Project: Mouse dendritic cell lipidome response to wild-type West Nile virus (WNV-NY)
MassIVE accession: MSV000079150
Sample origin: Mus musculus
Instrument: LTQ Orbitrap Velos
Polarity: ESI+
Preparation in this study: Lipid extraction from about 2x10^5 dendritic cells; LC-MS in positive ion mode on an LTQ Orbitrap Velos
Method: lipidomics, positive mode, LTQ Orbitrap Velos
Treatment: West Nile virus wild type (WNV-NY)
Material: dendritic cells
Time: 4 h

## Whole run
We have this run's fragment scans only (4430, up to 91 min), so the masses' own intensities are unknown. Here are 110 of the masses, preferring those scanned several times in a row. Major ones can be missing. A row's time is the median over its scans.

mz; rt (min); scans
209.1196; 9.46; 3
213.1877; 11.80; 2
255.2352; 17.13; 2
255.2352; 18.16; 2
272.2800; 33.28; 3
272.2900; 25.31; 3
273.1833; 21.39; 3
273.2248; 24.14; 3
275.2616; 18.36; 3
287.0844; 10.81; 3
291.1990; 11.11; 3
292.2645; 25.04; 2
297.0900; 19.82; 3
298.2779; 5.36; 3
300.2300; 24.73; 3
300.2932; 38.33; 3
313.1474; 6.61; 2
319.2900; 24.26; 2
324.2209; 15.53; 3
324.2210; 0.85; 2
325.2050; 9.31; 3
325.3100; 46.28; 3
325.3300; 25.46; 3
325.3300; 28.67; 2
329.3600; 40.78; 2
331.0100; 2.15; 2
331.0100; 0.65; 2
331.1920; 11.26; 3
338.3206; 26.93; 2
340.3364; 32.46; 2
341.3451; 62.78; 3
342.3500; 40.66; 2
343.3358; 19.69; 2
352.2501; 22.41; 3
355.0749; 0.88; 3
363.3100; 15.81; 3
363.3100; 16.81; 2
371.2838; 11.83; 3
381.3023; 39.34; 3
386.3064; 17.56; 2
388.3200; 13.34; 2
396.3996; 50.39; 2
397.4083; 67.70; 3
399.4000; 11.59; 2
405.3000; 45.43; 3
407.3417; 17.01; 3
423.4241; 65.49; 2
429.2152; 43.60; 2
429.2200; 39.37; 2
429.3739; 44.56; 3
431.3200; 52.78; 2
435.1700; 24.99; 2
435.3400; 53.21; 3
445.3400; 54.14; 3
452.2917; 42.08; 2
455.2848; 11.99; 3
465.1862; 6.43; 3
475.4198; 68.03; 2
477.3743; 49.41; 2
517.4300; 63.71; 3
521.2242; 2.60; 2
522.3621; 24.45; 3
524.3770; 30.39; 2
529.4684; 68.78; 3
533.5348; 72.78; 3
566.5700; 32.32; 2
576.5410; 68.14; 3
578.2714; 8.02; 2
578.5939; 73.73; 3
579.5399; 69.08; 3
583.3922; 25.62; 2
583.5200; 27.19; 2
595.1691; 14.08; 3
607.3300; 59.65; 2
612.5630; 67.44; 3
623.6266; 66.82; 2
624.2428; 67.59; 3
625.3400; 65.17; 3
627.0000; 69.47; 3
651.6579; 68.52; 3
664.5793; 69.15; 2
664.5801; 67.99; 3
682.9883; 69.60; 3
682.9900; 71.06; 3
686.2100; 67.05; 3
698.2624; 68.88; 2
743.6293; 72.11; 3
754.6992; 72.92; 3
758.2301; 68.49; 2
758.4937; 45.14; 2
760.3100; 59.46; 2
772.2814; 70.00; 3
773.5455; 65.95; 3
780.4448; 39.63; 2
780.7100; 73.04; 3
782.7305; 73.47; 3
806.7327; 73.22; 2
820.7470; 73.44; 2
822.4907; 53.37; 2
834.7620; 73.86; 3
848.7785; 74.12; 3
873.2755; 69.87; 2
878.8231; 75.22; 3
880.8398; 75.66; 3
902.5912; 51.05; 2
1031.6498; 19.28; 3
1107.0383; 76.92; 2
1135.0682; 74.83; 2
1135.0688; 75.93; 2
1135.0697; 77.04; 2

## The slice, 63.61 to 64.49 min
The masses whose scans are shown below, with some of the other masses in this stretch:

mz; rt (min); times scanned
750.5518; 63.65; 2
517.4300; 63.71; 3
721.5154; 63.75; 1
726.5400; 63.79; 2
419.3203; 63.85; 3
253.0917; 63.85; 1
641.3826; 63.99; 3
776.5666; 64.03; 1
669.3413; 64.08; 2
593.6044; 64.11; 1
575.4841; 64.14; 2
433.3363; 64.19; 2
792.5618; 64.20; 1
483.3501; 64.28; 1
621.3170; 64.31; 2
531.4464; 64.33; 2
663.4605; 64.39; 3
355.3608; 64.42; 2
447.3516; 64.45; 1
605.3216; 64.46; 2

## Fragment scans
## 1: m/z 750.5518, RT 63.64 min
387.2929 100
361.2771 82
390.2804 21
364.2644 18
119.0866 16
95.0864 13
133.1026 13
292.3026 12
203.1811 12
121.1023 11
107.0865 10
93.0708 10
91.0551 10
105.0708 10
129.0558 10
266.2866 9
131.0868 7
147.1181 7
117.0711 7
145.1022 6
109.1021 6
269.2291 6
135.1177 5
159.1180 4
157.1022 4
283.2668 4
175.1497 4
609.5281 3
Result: Composition C43H77NO7P+; not identified further.
Peak formulas, by exact mass: 91.0551 = C7H7+; 93.0708 = C7H9+; 95.0864 = C7H11+; 105.0708 = C8H9+; 107.0865 = C8H11+; 109.1021 = C8H13+; 117.0711 = C9H9+; 119.0866 = C9H11+; 121.1023 = C9H13+; 129.0558 = C6H9O3+; 131.0868 = C10H11+; 133.1026 = C10H13+; 135.1177 = C10H15+; 145.1022 = C11H13+; 147.1181 = C11H15+; 203.1811 = C15H23+; 266.2866 = C18H36N+; 269.2291 = C20H29+; 292.3026 = C20H38N+; 361.2771 = C23H37O3+; 364.2644 = C18H39NO4P+; 387.2929 = C25H39O3+; 390.2804 = C20H41NO4P+

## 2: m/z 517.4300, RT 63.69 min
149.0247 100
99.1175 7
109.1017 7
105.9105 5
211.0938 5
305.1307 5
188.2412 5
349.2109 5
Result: Tentative composition C33H57O4+.
Peak formulas, by exact mass: 99.1175 = C7H15+; 109.1017 = C8H13+; 149.0247 = C8H5O3+

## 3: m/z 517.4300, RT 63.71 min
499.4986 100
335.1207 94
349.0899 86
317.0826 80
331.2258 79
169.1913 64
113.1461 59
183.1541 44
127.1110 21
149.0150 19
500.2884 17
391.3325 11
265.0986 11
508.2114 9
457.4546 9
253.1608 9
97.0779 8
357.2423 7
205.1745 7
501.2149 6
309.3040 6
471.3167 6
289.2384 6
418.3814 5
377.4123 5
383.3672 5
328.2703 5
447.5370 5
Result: Tentative composition C33H57O4+. This scan alone may not settle the call. Some main peaks are unassigned, so the spectrum may be mixed.

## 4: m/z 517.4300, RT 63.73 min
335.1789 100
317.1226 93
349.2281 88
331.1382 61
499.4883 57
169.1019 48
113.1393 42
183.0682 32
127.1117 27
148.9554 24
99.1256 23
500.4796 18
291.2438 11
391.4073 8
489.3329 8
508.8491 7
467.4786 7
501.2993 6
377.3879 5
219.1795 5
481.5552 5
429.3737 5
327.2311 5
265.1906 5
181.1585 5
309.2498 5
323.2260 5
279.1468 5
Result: Tentative composition C33H57O4+. This scan alone may not settle the call. Some main peaks are unassigned, so the spectrum may be mixed.

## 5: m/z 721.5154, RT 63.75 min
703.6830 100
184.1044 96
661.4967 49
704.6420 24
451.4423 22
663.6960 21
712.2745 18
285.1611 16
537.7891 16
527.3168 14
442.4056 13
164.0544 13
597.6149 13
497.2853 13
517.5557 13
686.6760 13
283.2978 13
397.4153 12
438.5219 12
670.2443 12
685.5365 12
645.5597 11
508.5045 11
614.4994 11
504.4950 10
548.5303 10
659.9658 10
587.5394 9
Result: Neutral losses: HCl to 685.5365, C2H4O2 to 661.4967.

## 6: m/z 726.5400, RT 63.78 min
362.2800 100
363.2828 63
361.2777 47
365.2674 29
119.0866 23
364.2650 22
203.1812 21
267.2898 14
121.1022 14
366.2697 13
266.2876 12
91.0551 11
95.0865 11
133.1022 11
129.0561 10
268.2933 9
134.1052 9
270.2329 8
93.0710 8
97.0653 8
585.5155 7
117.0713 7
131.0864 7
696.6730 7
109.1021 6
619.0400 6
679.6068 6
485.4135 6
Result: Tentative composition C41H75NO7P+. The selected precursor is its M+2 isotope peak.

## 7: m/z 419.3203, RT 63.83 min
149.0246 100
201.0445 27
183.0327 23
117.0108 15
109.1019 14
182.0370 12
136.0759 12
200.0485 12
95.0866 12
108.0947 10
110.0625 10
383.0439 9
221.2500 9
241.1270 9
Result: Tentative composition C26H43O4+.
Peak formulas, by exact mass: 95.0866 = C7H11+; 109.1019 = C8H13+; 149.0246 = C8H5O3+

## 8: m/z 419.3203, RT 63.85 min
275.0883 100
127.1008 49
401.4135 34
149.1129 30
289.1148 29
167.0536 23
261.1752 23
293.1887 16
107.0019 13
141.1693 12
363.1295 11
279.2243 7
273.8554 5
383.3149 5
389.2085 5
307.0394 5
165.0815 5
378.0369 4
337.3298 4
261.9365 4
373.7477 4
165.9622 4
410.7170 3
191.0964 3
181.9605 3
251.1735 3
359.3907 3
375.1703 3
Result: Tentative composition C26H43O4+. This scan alone may not settle the call. Some main peaks are unassigned, so the spectrum may be mixed.

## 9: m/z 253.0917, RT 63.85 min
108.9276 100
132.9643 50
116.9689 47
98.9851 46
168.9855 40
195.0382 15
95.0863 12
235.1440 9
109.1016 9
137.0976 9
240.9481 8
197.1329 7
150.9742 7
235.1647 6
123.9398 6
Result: Fragments with one fitting formula: 137.0976 C9H13O+, 95.0863 C7H11+.

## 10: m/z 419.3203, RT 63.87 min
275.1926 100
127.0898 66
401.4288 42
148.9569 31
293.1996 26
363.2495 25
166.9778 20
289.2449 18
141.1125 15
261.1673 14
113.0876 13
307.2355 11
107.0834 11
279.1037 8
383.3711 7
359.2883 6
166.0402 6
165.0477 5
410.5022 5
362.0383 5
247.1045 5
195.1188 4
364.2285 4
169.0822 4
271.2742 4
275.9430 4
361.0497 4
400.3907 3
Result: Tentative composition C26H43O4+. This scan alone may not settle the call. Some main peaks are unassigned, so the spectrum may be mixed.

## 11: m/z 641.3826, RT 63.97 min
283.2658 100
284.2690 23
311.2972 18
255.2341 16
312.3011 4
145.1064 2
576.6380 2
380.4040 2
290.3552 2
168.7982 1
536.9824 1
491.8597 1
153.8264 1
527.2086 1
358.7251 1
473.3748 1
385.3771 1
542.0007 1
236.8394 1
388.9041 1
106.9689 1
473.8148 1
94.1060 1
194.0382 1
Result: Candidate ion formulas, none certain: C30H57O14+, score 0.08.

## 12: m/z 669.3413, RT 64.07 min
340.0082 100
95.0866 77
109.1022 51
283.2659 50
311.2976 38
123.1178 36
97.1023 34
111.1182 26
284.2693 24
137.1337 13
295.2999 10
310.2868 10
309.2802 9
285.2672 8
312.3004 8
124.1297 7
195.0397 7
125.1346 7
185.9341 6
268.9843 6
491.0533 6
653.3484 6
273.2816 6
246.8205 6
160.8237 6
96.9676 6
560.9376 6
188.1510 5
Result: Fragments with one fitting formula: 137.1337 C10H17+, 123.1178 C9H15+, 111.1182 C8H15+, 109.1022 C8H13+, 97.1023 C7H13+, 95.0866 C7H11+.

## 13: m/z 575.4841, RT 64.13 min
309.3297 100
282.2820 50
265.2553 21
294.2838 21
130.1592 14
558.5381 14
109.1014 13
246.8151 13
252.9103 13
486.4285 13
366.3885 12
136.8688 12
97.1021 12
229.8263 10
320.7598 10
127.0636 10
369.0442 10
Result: Fragments with one fitting formula: 97.1021 C7H13+. Candidate ion formulas, none certain: C35H63N2O4+, score 0.11.

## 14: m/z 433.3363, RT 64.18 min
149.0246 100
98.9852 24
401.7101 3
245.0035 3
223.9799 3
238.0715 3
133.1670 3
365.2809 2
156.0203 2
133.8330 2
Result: Candidate ion formulas, none certain: C27H45O4+, score 0.19.

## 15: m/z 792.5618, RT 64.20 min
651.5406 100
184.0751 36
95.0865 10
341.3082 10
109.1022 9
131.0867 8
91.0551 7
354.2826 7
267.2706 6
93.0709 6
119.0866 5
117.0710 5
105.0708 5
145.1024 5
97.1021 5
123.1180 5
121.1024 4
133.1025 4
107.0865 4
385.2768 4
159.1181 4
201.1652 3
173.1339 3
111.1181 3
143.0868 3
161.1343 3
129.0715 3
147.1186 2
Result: Composition C45H79NO8P+; not identified further. Likely class: Glycerophospholipids.
Peak formulas, by exact mass: 91.0551 = C7H7+; 93.0709 = C7H9+; 95.0865 = C7H11+; 97.1021 = C7H13+; 105.0708 = C8H9+; 109.1022 = C8H13+; 117.0710 = C9H9+; 119.0866 = C9H11+; 121.1024 = C9H13+; 123.1180 = C9H15+; 131.0867 = C10H11+; 133.1025 = C10H13+; 145.1024 = C11H13+; 184.0751 = C5H15NO4P+; 267.2706 = C18H35O+; 341.3082 = C21H41O3+; 354.2826 = C24H36NO+; 651.5406 = C43H71O4+ loss of C2H8NO4P

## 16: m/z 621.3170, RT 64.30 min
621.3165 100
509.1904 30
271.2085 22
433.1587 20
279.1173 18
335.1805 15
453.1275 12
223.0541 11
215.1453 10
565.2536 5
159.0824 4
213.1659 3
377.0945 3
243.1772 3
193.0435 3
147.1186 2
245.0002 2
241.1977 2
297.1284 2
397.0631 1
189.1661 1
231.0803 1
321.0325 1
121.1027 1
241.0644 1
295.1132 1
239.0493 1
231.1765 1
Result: C33H51O7P2+; most likely C33H50O7P2 as [M+H]+. No structure assigned. Likely class: Benzene and substituted derivatives.
Peak formulas, by exact mass: 147.1186 = C11H15+; 159.0824 = C11H11O+; 189.1661 = C14H21+; 213.1659 = C16H21+; 215.1453 = C15H19O+; 223.0541 = C11H12O3P+; 231.0803 = C10H16O4P+; 241.1977 = C18H25+; 243.1772 = C17H23O+; 245.0002 = C5H11O7P2+; 271.2085 = C19H27O+; 279.1173 = C15H20O3P+; 297.1284 = C15H22O4P+; 335.1805 = C19H28O3P+; 377.0945 = C15H23O7P2+; 397.0631 = C17H19O7P2+; 433.1587 = C19H31O7P2+ loss of C14H20; 453.1275 = C21H27O7P2+ loss of C12H24; 509.1904 = C25H35O7P2+ loss of C8H16; 565.2536 = C29H43O7P2+ loss of C4H8; 621.3165 = C33H51O7P2+ precursor

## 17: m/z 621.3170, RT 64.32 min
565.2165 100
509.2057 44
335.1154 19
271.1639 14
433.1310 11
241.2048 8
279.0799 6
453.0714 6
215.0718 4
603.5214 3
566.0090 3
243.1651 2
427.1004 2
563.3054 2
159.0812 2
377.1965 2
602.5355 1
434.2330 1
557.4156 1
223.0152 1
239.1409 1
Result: Composition C33H51O7P2+; not identified further. This scan alone may not settle the call. Some main peaks are unassigned, so the spectrum may be mixed.

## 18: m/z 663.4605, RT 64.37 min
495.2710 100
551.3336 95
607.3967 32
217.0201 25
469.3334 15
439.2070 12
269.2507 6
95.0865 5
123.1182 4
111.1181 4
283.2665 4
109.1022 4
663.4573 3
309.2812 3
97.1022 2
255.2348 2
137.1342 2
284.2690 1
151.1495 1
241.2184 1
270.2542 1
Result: Likely Tris(2,4-di-tert-butylphenyl)phosphate, CC(C)(C)c1ccc(OP(=O)(Oc2ccc(C(C)(C)C)cc2C(C)(C)C)Oc2ccc(C(C)(C)C)cc2C(C)(C)C)c(C(C)(C)C)c1 (C42H63O4P, [M+H]+).
Peak formulas, by exact mass: 95.0865 = C7H11+; 111.1181 = C8H15+; 123.1182 = C9H15+; 439.2070 = C26H32O4P+; 495.2710 = C30H40O4P+ loss of C12H24; 551.3336 = C34H48O4P+ loss of C8H16; 607.3967 = C38H56O4P+ loss of C4H8; 663.4573 = C42H64O4P+ precursor
Ranked candidates for C42H63O4P [M+H]+: Tris(2,4-di-tert-butylphenyl)phosphate, CC(C)(C)c1ccc(OP(=O)(Oc2ccc(C(C)(C)C)cc2C(C)(C)C)Oc2ccc(C(C)(C)C)cc2C(C)(C)C)c(C(C)(C)C)c1 (0.78); tris(3,5-ditert-butylphenyl) phosphate, CC(C)(C)c1cc(OP(=O)(Oc2cc(C(C)(C)C)cc(C(C)(C)C)c2)Oc2cc(C(C)(C)C)cc(C(C)(C)C)c2)cc(C(C)(C)C)c1 (0.04); none of these (0.18)

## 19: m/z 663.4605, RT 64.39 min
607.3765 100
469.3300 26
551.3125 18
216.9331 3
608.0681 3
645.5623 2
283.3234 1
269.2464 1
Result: Composition C42H64O4P+; not identified further. This scan alone may not settle the call. Some main peaks are unassigned, so the spectrum may be mixed.

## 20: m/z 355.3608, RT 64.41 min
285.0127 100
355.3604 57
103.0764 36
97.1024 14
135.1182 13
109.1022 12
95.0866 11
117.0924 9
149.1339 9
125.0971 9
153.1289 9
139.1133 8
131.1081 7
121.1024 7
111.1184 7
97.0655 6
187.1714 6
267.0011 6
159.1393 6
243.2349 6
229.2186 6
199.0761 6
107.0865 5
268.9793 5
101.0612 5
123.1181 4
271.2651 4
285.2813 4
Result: Composition C23H47O2+; not identified further.

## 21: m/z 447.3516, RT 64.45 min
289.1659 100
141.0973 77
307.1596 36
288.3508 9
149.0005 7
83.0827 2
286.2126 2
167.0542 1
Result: Tentative composition C28H47O4+. Some main peaks are unassigned, so the spectrum may be mixed.

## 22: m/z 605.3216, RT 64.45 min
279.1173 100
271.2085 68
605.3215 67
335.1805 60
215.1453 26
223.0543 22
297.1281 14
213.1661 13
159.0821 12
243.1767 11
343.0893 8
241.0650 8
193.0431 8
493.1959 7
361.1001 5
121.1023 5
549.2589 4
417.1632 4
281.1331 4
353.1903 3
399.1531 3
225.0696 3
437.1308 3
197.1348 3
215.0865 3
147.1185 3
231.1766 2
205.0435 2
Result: Bis (2,4-di-tert-butylphenyl) pentaerythritol diphosphite, CC(C)(C)c1ccc(OP2OCC3(CO2)COP(Oc2ccc(C(C)(C)C)cc2C(C)(C)C)OC3)c(C(C)(C)C)c1 or a close isomer (C33H50O6P2, [M+H]+).
Peak formulas, by exact mass: 121.1023 = C9H13+; 159.0821 = C11H11O+; 213.1661 = C16H21+; 215.1453 = C15H19O+; 223.0543 = C11H12O3P+; 243.1767 = C17H23O+; 271.2085 = C19H27O+; 279.1173 = C15H20O3P+; 335.1805 = C19H28O3P+; 343.0893 = C15H21O5P2+; 361.1001 = C15H23O6P2+; 417.1632 = C19H31O6P2+ loss of C14H20; 493.1959 = C25H35O6P2+ loss of C8H16; 549.2589 = C29H43O6P2+ loss of C4H8; 605.3215 = C33H51O6P2+ precursor
Ranked candidates for C33H50O6P2 [M+H]+: Bis (2,4-di-tert-butylphenyl) pentaerythritol diphosphite, CC(C)(C)c1ccc(OP2OCC3(CO2)COP(Oc2ccc(C(C)(C)C)cc2C(C)(C)C)OC3)c(C(C)(C)C)c1 (0.41); none of these (0.59)

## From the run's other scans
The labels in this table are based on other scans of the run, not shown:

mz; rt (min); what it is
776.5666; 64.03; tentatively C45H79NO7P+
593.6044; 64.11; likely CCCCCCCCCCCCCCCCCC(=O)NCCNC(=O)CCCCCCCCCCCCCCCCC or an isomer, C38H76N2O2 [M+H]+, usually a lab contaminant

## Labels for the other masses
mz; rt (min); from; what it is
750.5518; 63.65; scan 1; C43H77NO7P+
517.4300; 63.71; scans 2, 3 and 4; tentatively C33H57O4+
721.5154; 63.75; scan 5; not assigned
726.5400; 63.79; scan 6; perhaps an isotope peak of C41H75NO7P+
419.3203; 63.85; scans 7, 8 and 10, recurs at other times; tentatively C26H43O4+ (perhaps background, or a peak's tail)
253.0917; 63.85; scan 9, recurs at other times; not assigned (perhaps background, or a peak's tail)
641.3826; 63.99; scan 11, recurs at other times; not assigned (perhaps background, or a peak's tail)
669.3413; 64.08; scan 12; not assigned
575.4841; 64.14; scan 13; not assigned
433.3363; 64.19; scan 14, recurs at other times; not assigned (perhaps background, or a peak's tail)
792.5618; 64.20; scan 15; C45H79NO8P+
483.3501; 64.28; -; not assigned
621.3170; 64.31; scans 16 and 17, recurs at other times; probably C33H50O7P2 [M+H]+ (perhaps background, or a peak's tail)
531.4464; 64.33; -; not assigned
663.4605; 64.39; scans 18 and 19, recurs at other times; likely Tris(2,4-di-tert-butylphenyl)phosphate, C42H63O4P [M+H]+, usually a lab contaminant (perhaps background, or a peak's tail)
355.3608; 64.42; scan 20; probably C23H47O2+
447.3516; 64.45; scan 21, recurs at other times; tentatively C28H47O4+ (the spectrum may be mixed) (perhaps background, or a peak's tail)
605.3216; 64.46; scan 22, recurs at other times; Bis (2,4-di-tert-butylphenyl) pentaerythritol diphosphite or an isomer, C33H50O6P2 [M+H]+, usually a lab contaminant (perhaps background, or a peak's tail)